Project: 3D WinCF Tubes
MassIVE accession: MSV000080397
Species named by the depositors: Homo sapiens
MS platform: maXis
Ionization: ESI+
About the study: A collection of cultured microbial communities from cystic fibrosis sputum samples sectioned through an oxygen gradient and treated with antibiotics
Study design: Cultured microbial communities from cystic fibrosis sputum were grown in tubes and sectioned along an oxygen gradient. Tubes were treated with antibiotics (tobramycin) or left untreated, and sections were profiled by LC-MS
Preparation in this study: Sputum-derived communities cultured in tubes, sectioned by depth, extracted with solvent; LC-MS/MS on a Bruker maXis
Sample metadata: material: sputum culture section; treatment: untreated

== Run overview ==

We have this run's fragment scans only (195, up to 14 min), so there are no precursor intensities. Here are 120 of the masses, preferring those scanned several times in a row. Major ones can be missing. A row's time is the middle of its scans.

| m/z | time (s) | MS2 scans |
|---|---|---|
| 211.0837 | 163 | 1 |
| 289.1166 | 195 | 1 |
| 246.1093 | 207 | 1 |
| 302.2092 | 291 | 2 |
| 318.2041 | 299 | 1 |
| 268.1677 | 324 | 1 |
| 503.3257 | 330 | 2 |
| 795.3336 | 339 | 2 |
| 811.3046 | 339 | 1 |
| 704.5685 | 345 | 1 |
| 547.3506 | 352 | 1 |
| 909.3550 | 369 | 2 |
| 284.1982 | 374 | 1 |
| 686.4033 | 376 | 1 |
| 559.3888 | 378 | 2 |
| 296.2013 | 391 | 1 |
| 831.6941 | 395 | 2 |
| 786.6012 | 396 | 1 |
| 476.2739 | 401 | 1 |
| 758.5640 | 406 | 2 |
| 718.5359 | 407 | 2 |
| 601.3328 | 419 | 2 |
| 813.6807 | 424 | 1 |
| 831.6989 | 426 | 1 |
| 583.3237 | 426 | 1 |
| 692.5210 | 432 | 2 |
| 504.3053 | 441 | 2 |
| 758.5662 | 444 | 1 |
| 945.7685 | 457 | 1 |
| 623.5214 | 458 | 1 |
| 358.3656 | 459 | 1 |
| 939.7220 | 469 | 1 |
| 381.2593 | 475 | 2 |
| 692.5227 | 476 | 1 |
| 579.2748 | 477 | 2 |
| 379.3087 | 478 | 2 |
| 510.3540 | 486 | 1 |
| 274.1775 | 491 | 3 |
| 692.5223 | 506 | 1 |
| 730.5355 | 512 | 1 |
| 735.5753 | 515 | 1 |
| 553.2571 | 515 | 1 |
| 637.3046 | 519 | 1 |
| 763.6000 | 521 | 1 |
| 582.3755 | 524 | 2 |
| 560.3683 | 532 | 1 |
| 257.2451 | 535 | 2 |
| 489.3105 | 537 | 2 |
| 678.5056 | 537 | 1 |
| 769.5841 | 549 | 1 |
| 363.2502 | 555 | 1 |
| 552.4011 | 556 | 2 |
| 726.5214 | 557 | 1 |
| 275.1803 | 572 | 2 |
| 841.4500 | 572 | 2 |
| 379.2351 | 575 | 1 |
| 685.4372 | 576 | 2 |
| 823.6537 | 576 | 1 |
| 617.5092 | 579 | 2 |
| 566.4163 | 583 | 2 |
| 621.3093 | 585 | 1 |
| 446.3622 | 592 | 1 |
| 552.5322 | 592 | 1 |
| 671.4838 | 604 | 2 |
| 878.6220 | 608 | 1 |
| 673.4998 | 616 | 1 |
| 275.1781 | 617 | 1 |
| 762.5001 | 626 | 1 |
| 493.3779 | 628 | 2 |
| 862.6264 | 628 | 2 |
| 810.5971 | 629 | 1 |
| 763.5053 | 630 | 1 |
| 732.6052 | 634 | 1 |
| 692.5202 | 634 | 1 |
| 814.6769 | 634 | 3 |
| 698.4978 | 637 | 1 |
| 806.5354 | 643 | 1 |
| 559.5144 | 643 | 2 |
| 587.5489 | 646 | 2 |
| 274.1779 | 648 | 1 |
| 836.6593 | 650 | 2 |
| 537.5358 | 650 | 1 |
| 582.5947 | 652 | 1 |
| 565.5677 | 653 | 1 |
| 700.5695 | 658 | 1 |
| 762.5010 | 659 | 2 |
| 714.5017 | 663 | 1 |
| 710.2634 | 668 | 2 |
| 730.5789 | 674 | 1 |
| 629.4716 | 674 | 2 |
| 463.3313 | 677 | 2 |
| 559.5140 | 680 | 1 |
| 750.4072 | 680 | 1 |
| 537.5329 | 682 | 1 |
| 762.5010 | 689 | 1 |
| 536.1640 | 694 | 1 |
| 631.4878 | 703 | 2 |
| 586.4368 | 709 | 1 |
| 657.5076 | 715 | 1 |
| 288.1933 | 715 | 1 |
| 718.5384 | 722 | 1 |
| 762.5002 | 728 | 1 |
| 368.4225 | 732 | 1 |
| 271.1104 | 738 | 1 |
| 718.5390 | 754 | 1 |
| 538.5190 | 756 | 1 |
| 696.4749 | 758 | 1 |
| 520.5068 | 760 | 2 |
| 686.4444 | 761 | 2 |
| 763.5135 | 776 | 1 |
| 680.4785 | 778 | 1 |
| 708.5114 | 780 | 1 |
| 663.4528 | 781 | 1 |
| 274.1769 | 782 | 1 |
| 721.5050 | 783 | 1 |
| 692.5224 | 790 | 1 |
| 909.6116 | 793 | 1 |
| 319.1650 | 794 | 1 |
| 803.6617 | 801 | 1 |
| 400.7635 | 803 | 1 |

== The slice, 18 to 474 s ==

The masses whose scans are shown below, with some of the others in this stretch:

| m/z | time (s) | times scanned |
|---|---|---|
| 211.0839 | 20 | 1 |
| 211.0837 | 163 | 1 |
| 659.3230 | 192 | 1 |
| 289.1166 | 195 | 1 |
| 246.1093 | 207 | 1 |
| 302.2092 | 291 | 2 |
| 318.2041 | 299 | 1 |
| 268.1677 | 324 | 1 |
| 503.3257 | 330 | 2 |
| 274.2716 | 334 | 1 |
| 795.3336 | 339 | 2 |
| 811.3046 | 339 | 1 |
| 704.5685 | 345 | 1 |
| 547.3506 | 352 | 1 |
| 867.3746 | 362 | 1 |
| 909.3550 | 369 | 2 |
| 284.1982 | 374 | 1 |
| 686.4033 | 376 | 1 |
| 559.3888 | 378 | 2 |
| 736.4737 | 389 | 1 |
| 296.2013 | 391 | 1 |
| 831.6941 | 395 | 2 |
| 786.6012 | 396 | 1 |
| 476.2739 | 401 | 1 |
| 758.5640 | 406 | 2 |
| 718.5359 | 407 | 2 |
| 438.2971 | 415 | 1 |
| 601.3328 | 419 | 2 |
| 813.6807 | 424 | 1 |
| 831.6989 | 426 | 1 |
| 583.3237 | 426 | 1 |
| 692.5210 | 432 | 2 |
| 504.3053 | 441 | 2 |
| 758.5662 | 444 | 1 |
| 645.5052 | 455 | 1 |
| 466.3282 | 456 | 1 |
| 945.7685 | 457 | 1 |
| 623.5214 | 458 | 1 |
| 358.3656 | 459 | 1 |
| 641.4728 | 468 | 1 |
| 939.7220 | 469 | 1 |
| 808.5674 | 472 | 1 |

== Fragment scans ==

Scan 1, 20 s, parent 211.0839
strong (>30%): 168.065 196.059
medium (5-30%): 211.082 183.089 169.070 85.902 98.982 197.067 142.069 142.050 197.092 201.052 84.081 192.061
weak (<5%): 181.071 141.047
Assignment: Neutral losses: CO to 183.089. By mass alone: 142.050 C6H8NO3+, 84.081 C5H10N+.

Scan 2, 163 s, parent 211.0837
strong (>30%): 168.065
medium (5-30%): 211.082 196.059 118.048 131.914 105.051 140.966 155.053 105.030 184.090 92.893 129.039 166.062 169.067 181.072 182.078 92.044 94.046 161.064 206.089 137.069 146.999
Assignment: Ranked ion formulas (unconfirmed): C8H11N4O3+, score 0.11. By mass alone: 118.048 C4H8NO3+.

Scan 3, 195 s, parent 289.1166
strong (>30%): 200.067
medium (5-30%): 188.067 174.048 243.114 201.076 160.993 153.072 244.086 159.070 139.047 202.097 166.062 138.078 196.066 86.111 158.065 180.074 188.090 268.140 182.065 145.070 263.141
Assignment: Ion formula probably C15H17N2O4+. A better scan would help confirm this. Much of the strong signal is not assigned to this ion.

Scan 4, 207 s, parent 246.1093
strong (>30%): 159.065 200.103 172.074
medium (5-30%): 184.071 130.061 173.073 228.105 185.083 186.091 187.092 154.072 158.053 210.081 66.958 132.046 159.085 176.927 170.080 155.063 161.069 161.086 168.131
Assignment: Ranked ion formulas (unconfirmed): C9H16N3O5+, score 0.34. Neutral losses: CH2O2 to 200.103.

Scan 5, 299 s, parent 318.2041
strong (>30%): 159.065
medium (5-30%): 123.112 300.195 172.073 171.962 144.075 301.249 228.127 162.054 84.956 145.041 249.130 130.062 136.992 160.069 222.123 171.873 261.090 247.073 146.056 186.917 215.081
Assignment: Neutral losses: H2O to 300.195.

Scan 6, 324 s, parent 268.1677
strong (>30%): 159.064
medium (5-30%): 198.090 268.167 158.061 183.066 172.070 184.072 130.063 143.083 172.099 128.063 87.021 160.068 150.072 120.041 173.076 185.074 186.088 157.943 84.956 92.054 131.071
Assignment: The ion is C18H22NO+. A better scan would help confirm this. Much of the strong signal is not assigned to this ion.

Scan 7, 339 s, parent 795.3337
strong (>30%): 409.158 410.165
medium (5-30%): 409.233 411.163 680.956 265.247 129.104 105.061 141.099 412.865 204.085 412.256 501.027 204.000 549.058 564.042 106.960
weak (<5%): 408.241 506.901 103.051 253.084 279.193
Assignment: Ion formula probably C44H52NaO12+. This ion alone may not settle the call.
Assigned peaks:
  m/z 265.247 C16H34NaO+

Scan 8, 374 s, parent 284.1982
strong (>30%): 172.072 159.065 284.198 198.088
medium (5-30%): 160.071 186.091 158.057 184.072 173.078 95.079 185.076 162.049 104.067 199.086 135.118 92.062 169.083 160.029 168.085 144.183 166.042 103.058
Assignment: The ion is C19H26NO+. A better scan would help confirm this. Much of the strong signal is not assigned to this ion.

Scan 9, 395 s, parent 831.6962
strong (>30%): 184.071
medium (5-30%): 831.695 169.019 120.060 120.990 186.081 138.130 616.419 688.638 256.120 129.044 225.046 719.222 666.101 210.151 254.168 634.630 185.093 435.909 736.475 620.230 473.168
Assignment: Ion formula probably C47H96N2O7P+.
Assigned peaks:
  m/z 831.695 C47H96N2O7P+ (precursor)
  m/z 634.630 C45H80N+
  m/z 129.044 C8H5N2+

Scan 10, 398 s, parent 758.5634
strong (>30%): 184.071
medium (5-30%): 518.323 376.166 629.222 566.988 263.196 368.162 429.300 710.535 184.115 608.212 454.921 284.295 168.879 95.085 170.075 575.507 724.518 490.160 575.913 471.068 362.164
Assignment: Probably PC 34:2, C42H80NO8P, as [M+H]+. A better scan would help confirm this.
Assigned peaks:
  m/z 518.323 C26H49NO7P+
  m/z 284.295 C18H38NO+
  m/z 95.085 C7H11+

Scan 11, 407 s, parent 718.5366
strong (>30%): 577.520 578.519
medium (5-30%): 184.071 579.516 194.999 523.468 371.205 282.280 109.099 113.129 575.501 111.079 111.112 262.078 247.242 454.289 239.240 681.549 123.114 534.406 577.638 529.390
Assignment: The ion is C39H77NO8P+. Class: Glycerophospholipids.
Assigned peaks:
  m/z 577.520 C37H69O4+
  m/z 575.501 C37H67O4+
  m/z 523.468 C33H63O4+
  m/z 454.289 C21H45NO7P+
  m/z 282.280 C18H36NO+
  m/z 247.242 C18H31+
  m/z 111.079 C7H11O+

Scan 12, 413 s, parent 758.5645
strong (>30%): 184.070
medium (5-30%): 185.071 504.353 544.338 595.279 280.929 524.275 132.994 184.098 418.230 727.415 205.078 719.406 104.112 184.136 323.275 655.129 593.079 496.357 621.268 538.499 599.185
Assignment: Ion formula probably C42H81NO8P+.

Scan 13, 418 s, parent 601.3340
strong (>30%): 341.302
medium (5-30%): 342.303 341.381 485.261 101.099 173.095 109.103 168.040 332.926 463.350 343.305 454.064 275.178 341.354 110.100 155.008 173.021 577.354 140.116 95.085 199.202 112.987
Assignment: A weak lead: LPI 18:0, C27H53O12P, [M+H]+.

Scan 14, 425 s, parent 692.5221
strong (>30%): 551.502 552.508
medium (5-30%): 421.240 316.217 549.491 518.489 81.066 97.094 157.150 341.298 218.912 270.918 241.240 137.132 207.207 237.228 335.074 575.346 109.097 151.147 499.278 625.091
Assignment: PE 32:0, C37H74NO8P, [M+H]+; phosphatidylethanolamine by its class-specific fragments.
Assigned peaks:
  m/z 551.502 C35H67O4+
  m/z 518.489 C34H64NO2+
  m/z 151.147 C11H19+
  m/z 137.132 C10H17+

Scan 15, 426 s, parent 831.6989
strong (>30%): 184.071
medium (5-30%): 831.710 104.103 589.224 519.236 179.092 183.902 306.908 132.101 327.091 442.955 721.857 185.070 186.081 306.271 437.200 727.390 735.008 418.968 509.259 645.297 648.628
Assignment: Ion formula probably C47H96N2O7P+. A better scan would help confirm this.

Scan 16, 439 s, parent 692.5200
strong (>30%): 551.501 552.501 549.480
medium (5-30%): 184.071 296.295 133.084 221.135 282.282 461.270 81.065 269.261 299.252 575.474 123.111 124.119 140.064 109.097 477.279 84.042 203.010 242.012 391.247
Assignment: The ion is C37H75NO8P+.

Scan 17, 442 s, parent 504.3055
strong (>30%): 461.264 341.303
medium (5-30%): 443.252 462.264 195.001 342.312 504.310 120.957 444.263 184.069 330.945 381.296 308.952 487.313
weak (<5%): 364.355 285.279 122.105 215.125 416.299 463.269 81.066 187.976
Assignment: A weak lead: LPE 18:0, C23H48NO7P, [M+Na]+.
Assigned peaks:
  m/z 461.264 C21H43NaO7P+ (C2H5N lost)
  m/z 443.252 C21H41NaO6P+ (C2H7NO lost)
  m/z 381.296 C21H42NaO4+
  m/z 364.355 C22H47NNaO+
  m/z 341.303 C21H41O3+
  m/z 285.279 C18H37O2+
  m/z 195.001 C3H9NaO6P+

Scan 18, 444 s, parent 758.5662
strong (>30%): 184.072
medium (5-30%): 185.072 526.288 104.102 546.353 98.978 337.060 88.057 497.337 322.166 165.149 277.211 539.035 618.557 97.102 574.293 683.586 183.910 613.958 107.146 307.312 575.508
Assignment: [M+H]+ of PC 34:2, C42H80NO8P (rule-based lipid annotation).
Assigned peaks:
  m/z 618.557 C36H77NO4P+
  m/z 546.353 C28H53NO7P+
  m/z 497.337 C28H50O5P+
  m/z 322.166 C17H24NO5+
  m/z 97.102 C7H13+

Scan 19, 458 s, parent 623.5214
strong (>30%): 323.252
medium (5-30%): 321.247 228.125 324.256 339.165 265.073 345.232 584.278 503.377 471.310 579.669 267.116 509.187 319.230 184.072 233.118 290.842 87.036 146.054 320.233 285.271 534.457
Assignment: The ion is C36H72NaO6+. A better scan would help confirm this.

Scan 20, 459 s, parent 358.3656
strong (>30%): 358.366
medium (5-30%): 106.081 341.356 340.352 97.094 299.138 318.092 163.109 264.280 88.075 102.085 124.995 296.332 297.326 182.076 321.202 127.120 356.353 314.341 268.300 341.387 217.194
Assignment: Ion formula probably C22H48NO2+. A better scan would help confirm this. Much of the strong signal is not assigned to this ion.

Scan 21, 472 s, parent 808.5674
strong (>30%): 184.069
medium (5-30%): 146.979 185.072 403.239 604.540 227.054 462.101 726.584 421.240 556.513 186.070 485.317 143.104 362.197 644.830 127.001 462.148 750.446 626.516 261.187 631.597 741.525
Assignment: Ion formula probably C42H83NO11P+. Much of the strong signal is not assigned to this ion.

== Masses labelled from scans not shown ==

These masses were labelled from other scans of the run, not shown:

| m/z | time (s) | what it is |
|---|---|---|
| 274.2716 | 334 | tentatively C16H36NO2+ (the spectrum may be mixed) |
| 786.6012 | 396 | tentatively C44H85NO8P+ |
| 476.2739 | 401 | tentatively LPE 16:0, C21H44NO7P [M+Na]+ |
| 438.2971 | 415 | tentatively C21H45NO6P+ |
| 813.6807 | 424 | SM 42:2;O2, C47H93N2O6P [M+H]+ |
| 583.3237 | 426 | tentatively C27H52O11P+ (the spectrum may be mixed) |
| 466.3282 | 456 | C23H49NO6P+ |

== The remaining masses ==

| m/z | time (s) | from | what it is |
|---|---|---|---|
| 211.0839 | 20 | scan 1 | unknown |
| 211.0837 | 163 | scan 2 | unknown |
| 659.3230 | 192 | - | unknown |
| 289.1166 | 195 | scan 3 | tentatively C15H17N2O4+ (the spectrum may be mixed) |
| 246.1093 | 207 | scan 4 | unknown |
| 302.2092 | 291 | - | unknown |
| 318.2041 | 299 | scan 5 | unknown |
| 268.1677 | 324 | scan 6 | probably C18H22NO+ (the spectrum may be mixed) |
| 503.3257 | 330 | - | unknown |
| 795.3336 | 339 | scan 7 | tentatively C44H52NaO12+ |
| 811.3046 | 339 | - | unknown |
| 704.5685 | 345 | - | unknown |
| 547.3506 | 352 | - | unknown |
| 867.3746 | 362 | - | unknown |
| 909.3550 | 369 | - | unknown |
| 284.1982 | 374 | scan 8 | probably C19H26NO+ (the spectrum may be mixed) |
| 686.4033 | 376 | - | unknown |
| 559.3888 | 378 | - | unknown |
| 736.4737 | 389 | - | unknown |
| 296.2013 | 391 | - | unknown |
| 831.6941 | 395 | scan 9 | tentatively C47H96N2O7P+ |
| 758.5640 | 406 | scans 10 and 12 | likely PC 34:2, C42H80NO8P [M+H]+ |
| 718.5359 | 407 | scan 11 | C39H77NO8P+ |
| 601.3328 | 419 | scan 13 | tentatively LPI 18:0, C27H53O12P [M+H]+ |
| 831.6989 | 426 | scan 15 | tentatively C47H96N2O7P+ |
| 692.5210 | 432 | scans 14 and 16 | PE 32:0, C37H74NO8P [M+H]+ |
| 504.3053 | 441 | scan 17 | tentatively LPE 18:0, C23H48NO7P [M+Na]+ |
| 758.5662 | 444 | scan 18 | PC 34:2, C42H80NO8P [M+H]+ |
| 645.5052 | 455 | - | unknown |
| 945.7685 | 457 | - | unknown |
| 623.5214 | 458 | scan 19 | probably C36H72NaO6+ |
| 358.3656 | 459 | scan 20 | tentatively C22H48NO2+ (the spectrum may be mixed) |
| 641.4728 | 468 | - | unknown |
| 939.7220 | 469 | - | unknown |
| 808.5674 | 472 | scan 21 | tentatively C42H83NO11P+ (the spectrum may be mixed) |